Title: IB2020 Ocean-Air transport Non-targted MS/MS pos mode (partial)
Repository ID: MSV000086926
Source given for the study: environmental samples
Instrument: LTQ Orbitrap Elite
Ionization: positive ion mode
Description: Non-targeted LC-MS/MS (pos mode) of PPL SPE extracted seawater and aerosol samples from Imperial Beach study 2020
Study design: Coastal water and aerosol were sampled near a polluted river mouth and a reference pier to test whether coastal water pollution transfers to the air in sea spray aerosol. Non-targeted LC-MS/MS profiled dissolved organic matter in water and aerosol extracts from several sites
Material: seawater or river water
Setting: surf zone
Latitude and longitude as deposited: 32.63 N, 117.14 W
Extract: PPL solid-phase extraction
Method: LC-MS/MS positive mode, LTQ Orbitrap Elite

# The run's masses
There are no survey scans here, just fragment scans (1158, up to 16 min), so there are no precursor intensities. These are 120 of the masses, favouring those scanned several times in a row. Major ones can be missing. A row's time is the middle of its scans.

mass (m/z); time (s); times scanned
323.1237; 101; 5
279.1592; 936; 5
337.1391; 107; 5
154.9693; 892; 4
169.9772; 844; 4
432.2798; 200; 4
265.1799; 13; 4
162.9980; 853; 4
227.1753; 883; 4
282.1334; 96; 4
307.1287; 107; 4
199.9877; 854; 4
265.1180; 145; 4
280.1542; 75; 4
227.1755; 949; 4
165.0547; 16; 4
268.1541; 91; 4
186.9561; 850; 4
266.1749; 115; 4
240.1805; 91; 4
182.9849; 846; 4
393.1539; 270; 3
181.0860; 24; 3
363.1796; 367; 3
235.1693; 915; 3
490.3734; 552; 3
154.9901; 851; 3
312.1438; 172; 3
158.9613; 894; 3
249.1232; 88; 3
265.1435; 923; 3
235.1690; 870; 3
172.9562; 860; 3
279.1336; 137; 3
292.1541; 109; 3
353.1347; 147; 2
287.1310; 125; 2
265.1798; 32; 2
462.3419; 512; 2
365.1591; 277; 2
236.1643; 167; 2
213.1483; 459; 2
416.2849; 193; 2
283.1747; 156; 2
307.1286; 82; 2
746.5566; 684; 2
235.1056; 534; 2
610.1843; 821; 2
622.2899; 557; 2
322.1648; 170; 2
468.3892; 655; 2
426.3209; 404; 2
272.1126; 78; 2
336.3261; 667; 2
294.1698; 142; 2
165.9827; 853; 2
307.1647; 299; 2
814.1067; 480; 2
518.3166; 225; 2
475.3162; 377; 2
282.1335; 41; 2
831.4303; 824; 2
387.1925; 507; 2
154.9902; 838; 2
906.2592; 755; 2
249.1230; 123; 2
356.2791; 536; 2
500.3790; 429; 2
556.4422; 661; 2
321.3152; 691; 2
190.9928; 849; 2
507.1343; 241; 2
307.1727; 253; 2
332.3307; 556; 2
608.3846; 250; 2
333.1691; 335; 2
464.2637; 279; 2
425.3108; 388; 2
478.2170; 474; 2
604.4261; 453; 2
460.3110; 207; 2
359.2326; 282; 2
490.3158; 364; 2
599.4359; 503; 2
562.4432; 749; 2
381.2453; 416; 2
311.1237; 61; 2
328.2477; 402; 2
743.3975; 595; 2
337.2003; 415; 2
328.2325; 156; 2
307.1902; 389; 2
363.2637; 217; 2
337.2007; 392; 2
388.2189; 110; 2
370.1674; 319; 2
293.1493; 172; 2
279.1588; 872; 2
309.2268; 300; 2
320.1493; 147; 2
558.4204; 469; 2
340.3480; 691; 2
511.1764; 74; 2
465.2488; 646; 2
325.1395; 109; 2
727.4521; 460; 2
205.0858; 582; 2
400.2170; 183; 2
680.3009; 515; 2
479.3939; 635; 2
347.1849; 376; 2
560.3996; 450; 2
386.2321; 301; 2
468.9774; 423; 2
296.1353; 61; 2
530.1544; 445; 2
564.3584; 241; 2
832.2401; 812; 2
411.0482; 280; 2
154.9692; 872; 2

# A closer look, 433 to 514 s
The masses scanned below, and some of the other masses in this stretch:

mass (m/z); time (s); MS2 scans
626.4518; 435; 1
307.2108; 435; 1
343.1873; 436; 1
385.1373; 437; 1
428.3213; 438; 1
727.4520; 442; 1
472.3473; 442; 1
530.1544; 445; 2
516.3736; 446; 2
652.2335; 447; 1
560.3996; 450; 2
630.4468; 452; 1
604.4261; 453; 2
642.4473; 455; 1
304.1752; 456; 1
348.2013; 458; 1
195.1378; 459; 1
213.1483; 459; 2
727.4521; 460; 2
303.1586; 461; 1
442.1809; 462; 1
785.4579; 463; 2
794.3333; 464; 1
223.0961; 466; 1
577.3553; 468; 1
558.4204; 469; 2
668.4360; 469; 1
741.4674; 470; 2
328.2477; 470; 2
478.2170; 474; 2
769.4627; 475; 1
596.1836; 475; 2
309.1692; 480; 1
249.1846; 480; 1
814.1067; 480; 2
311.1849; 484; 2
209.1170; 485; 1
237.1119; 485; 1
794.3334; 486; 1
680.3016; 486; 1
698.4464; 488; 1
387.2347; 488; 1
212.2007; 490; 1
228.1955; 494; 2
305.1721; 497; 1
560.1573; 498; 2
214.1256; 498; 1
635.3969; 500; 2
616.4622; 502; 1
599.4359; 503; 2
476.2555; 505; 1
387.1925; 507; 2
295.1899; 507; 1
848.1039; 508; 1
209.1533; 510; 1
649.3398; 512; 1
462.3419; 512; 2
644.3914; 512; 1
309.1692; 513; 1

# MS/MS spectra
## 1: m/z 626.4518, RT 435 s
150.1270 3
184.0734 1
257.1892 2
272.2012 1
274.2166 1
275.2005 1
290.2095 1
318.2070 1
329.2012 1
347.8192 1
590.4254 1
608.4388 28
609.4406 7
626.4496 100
Tentative composition C37H60N3O5+.
Peak formulas, by exact mass: 626.4496 = C37H60N3O5+ precursor; 608.4388 = C37H58N3O4+; 290.2095 = C18H28NO2+; 257.1892 = C18H25O+; 150.1270 = C10H16N+

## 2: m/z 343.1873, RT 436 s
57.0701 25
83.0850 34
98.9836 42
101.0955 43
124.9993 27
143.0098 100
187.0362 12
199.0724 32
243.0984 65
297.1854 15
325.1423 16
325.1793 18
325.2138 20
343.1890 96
Candidate ion formulas, none certain: C14H32O7P+, score 0.76; C19H28NaO4+, score 0.15. Top candidate: [M+H]+ of C14H31O7P. Assuming C14H32O7P+: assigned ions: 243.0984 C8H20O6P+, 199.0724 C6H16O5P+, 187.0362 C4H12O6P+, 143.0098 C2H8O5P+, 124.9993 C2H6O4P+, 101.0955 C6H13O+, 98.9836 H4O4P+, 83.0850 C6H11+, 57.0701 C4H9+.

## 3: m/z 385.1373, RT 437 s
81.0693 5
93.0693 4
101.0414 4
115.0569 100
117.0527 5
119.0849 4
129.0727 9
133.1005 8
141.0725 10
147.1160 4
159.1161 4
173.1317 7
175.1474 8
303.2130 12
Low-mass fragments fit 173.1317 C13H17+, 133.1005 C10H13+.

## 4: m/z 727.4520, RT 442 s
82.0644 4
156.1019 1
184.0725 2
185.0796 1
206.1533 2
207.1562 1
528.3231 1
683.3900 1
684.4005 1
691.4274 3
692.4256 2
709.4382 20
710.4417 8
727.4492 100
Likely formula C41H62N2O9 ([M+H]+, ion C41H63N2O9+).
Peak formulas, by exact mass: 727.4492 = C41H63N2O9+ precursor; 709.4382 = C41H61N2O8+; 691.4274 = C41H59N2O7+; 206.1533 = C13H20NO+; 185.0796 = C9H13O4+; 156.1019 = C8H14NO2+; 82.0644 = C5H8N+

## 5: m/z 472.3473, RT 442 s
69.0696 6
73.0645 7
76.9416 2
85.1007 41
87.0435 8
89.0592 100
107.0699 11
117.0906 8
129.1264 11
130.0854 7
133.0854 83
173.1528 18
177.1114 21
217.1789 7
Tentatively CCCCCCOCCOCCOCCOCCOCCOCCOCCOCCO (C22H46O9, [M+NH4]+). Class: Organooxygen compounds.
Possible structures for C22H46O9 [M+NH4]+ (probability): CCCCCCOCCOCCOCCOCCOCCOCCOCCOCCO: 0.59; CCC(C)CCOCCOCCOCCOCCOCCOCCOCCOCCO: 0.08; not listed: 0.33
Peak formulas, by exact mass: 217.1789 = C12H25O3+; 177.1114 = C8H17O4+; 173.1528 = C10H21O2+; 133.0854 = C6H13O3+; 129.1264 = C8H17O+; 117.0906 = C6H13O2+; 107.0699 = C4H11O3+; 89.0592 = C4H9O2+; 87.0435 = C4H7O2+; 85.1007 = C6H13+; 73.0645 = C4H9O+; 69.0696 = C5H9+

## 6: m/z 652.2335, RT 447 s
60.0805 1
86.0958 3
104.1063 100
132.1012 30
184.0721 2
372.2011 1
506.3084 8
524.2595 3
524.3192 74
Low-mass fragments fit 132.1012 C6H14NO2+, 104.1063 C5H14NO+.

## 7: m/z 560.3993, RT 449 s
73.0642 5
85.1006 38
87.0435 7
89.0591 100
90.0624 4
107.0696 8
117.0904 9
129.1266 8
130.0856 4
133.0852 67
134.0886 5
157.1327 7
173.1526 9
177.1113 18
Tentatively CCCCCCOCCOCCOCCOCCOCCOCCOCCOCCOCCOCCO (C26H54O11, [M+NH4]+). Class: Organooxygen compounds.
Possible structures for C26H54O11 [M+NH4]+ (probability): CCCCCCOCCOCCOCCOCCOCCOCCOCCOCCOCCOCCO: 0.52; CCC(C)CCOCCOCCOCCOCCOCCOCCOCCOCCOCCOCCO (in silico): 0.03; not listed: 0.45
Peak formulas, by exact mass: 177.1113 = C8H17O4+; 173.1526 = C10H21O2+; 133.0852 = C6H13O3+; 129.1266 = C8H17O+; 117.0904 = C6H13O2+; 107.0696 = C4H11O3+; 89.0591 = C4H9O2+; 87.0435 = C4H7O2+; 85.1006 = C6H13+; 73.0642 = C4H9O+

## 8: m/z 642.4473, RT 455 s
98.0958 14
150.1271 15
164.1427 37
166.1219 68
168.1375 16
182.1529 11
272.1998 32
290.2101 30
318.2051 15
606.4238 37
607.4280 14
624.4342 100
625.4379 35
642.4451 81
Likely formula C37H59N3O6 ([M+H]+, ion C37H60N3O6+).
Peak formulas, by exact mass: 642.4451 = C37H60N3O6+ precursor; 624.4342 = C37H58N3O5+; 606.4238 = C37H56N3O4+; 318.2051 = C19H28NO3+; 290.2101 = C18H28NO2+; 272.1998 = C18H26NO+; 182.1529 = C11H20NO+; 168.1375 = C10H18NO+; 166.1219 = C10H16NO+; 164.1427 = C11H18N+; 150.1271 = C10H16N+; 98.0958 = C6H12N+

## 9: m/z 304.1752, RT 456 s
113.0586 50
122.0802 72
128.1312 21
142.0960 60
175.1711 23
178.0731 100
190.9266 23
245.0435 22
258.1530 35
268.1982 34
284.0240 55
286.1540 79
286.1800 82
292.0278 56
Ion formula C14H26NO6+; adduct and structure open. This scan alone may not settle the call.

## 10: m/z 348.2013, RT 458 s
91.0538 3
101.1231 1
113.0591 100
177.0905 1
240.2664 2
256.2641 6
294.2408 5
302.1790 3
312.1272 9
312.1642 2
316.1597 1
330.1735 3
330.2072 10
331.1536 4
Tentative composition C16H30NO7+. This scan alone may not settle the call.
Peak formulas, by exact mass: 113.0591 = C6H9O2+

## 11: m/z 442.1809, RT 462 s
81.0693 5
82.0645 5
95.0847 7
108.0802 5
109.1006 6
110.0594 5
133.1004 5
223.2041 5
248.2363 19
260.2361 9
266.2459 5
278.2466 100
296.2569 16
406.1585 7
Low-mass fragments fit 109.1006 C8H13+, 108.0802 C7H10N+, 95.0847 C7H11+, 81.0693 C6H9+. Candidate ion formulas, none certain: C21H33NO5PS+, score 0.14.

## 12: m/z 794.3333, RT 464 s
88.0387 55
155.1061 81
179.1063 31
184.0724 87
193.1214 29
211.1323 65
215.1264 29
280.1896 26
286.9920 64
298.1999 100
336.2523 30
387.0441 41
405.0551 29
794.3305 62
Low-mass fragments fit 155.1061 C9H15O2+, 88.0387 C3H6NO2+.

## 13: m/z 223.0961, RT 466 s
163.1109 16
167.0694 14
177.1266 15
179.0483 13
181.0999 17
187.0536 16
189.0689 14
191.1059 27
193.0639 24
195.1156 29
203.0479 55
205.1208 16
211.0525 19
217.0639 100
Ion formula C12H15O4+; adduct and structure open. This scan alone may not settle the call.

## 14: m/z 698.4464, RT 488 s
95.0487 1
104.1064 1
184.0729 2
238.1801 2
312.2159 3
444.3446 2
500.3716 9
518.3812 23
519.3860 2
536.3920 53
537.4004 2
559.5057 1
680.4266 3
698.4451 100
Mass differences fit C6H10O5 to 536.3920, C6H12O6 to 518.3812.

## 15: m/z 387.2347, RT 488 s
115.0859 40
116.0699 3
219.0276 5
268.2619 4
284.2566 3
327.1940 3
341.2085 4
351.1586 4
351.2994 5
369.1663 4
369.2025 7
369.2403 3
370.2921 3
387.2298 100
Low-mass fragments fit 116.0699 C5H10NO2+, 115.0859 C5H11N2O+.

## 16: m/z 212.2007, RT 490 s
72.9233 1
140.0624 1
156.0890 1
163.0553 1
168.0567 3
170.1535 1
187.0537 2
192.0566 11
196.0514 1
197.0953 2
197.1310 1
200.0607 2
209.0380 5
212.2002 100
Tentative composition C13H26NO+. This scan alone may not settle the call.

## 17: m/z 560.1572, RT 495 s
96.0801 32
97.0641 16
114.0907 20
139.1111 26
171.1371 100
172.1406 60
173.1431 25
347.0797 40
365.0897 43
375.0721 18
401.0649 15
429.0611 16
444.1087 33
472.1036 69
Low-mass fragments fit 171.1371 C10H19O2+, 139.1111 C9H15O+, 114.0907 C6H12NO+, 97.0641 C6H9O+, 96.0801 C6H10N+.

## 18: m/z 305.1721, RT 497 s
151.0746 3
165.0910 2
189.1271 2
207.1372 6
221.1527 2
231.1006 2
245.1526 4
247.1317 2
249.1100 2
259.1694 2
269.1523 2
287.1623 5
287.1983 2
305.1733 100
No confident match or formula.

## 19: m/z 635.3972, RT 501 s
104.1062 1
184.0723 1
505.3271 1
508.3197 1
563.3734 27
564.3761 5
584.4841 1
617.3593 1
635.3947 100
Likely formula C30H60O12 ([M+Na]+, ion C30H60NaO12+). This ion alone may not settle the call.
Peak formulas, by exact mass: 635.3947 = C30H60NaO12+ precursor; 563.3734 = C27H56NaO10+

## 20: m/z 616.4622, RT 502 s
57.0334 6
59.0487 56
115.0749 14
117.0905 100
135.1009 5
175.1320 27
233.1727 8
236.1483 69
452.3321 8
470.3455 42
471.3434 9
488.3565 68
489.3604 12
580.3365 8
Ion formula C30H66NO11+; adduct and structure open. Class: Organooxygen compounds. This scan alone may not settle the call.
Peak formulas, by exact mass: 236.1483 = C10H22NO5+; 175.1320 = C9H19O3+; 135.1009 = C6H15O3+; 117.0905 = C6H13O2+; 115.0749 = C6H11O2+; 59.0487 = C3H7O+; 57.0334 = C3H5O+

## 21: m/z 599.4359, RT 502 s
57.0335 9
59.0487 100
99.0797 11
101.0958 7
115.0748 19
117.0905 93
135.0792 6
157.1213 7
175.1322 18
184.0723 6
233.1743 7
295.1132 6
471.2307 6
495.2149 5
[M+H]+ of C30H62O11. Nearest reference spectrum PPG (10), CC(O)COC(C)COC(C)COC(C)COC(C)COC(C)COC(C)COC(C)COC(C)COC(C)CO; the fit is partial, so an isomer is as likely. (Organic oxygen compounds / Organooxygen compounds).
Peak formulas, by exact mass: 233.1743 = C12H25O4+; 175.1322 = C9H19O3+; 117.0905 = C6H13O2+; 115.0748 = C6H11O2+; 101.0958 = C6H13O+; 99.0797 = C6H11O+; 59.0487 = C3H7O+; 57.0335 = C3H5O+

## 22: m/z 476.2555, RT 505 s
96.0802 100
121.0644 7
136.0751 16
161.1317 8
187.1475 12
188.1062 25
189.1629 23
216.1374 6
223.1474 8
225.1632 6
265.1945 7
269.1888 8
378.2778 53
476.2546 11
Mass differences fit H3PO4 to 378.2778. Low-mass fragments fit 161.1317 C12H17+, 136.0751 C8H10NO+, 121.0644 C8H9O+, 96.0802 C6H10N+. Candidate ion formulas, none certain: C26H39NO5P+, score 0.27.

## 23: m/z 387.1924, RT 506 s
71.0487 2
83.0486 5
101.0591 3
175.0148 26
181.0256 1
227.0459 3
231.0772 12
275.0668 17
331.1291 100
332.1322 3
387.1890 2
Tentative composition C21H32KO4+. This ion alone may not settle the call.
Peak formulas, by exact mass: 387.1890 = C21H32KO4+ precursor; 331.1291 = C17H24KO4+; 275.0668 = C13H16KO4+; 231.0772 = C12H16KO2+; 175.0148 = C8H8KO2+; 83.0486 = C5H7O+

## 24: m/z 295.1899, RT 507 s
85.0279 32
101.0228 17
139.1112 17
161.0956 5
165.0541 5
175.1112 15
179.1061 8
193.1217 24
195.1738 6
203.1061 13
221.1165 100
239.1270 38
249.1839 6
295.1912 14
Likely formula C17H26O4 ([M+H]+, ion C17H27O4+).
Peak formulas, by exact mass: 295.1912 = C17H27O4+ precursor; 249.1839 = C16H25O2+; 239.1270 = C13H19O4+; 221.1165 = C13H17O3+; 195.1738 = C13H23O+; 193.1217 = C12H17O2+; 179.1061 = C11H15O2+; 175.1112 = C12H15O+; 165.0541 = C9H9O3+; 161.0956 = C11H13O+; 139.1112 = C9H15O+; 101.0228 = C4H5O3+; 85.0279 = C4H5O2+

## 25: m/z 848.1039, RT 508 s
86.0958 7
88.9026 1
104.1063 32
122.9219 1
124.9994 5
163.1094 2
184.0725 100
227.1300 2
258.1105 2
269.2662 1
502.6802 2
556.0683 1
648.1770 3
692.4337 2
Low-mass fragments fit 104.1063 C5H14NO+, 86.0958 C5H12N+.

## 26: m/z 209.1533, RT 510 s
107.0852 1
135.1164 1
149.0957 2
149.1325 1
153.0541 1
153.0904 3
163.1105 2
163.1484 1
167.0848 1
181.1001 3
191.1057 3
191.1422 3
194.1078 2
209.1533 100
Likely formula C13H20O2 ([M+H]+, ion C13H21O2+).
Peak formulas, by exact mass: 209.1533 = C13H21O2+ precursor; 191.1422 = C13H19O+; 163.1105 = C11H15O+; 153.0904 = C9H13O2+; 149.1325 = C11H17+; 149.0957 = C10H13O+; 135.1164 = C10H15+; 107.0852 = C8H11+

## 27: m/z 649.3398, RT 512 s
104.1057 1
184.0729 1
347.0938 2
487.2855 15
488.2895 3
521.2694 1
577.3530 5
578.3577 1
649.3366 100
Likely formula C29H54O14 ([M+Na]+, ion C29H54NaO14+). Class: Glycerolipids.
Peak formulas, by exact mass: 649.3366 = C29H54NaO14+ precursor; 577.3530 = C27H54NaO11+; 487.2855 = C23H44NaO9+; 347.0938 = C12H20NaO10+

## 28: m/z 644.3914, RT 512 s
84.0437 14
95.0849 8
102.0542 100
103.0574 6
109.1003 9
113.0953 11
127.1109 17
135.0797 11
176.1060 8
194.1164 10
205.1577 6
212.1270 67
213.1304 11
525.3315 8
Low-mass fragments fit 135.0797 C9H11O+, 127.1109 C8H15O+, 113.0953 C7H13O+, 109.1003 C8H13+, 102.0542 C4H8NO2+, 95.0849 C7H11+, 84.0437 C4H6NO+.

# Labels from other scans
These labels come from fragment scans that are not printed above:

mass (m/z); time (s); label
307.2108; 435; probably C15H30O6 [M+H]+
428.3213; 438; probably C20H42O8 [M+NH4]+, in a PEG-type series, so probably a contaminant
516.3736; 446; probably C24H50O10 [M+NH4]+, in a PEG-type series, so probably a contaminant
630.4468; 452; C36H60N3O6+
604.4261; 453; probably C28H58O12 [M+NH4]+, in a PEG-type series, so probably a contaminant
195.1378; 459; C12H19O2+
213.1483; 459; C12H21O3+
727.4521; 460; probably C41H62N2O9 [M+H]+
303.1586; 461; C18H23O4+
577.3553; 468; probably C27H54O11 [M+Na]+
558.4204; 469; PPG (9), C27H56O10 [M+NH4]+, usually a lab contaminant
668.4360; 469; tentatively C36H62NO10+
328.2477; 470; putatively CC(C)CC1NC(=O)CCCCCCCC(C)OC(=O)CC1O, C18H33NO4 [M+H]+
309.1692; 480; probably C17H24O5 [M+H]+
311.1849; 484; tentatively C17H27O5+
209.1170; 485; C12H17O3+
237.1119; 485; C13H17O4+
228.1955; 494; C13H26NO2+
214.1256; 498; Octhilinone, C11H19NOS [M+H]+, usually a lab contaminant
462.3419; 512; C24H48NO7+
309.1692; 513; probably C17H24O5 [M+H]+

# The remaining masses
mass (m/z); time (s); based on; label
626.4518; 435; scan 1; tentatively C37H60N3O5+
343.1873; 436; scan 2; unknown
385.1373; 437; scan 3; unknown
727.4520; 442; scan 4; probably C41H62N2O9 [M+H]+
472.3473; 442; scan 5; tentatively CCCCCCOCCOCCOCCOCCOCCOCCOCCOCCO, C22H46O9 [M+NH4]+, usually a lab contaminant
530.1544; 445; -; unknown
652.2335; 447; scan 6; unknown
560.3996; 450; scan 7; tentatively CCCCCCOCCOCCOCCOCCOCCOCCOCCOCCOCCOCCO, C26H54O11 [M+NH4]+, usually a lab contaminant
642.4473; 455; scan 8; probably C37H59N3O6 [M+H]+
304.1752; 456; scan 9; probably C14H26NO6+
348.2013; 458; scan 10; tentatively C16H30NO7+
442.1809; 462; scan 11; unknown
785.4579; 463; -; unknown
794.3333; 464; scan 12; unknown
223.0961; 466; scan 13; probably C12H15O4+
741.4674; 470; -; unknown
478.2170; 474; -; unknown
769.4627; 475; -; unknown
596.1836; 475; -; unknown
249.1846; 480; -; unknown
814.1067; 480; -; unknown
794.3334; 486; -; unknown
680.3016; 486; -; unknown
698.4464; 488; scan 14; unknown
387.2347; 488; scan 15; unknown
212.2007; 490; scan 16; tentatively C13H26NO+
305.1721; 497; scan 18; unknown
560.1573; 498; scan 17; unknown
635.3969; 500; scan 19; probably C30H60O12 [M+Na]+
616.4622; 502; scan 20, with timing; probably [M+NH4]+ of the molecule that gives 599.4359 (tentatively PPG (10) or an isomer), usually a lab contaminant
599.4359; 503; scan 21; tentatively PPG (10) or an isomer, C30H62O11 [M+H]+, usually a lab contaminant
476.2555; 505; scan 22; unknown
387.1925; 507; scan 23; tentatively C21H32KO4+
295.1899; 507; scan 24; probably C17H26O4 [M+H]+
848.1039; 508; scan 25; unknown
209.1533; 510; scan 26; probably C13H20O2 [M+H]+
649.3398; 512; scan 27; probably C29H54O14 [M+Na]+
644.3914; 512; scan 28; unknown

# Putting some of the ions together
- At 503 s, 2 masses probably come from one molecule, tentatively PPG (10) or an isomer (C30H62O11), usually a lab contaminant: 599.4359 [M+H]+ and 616.4622 [M+NH4]+.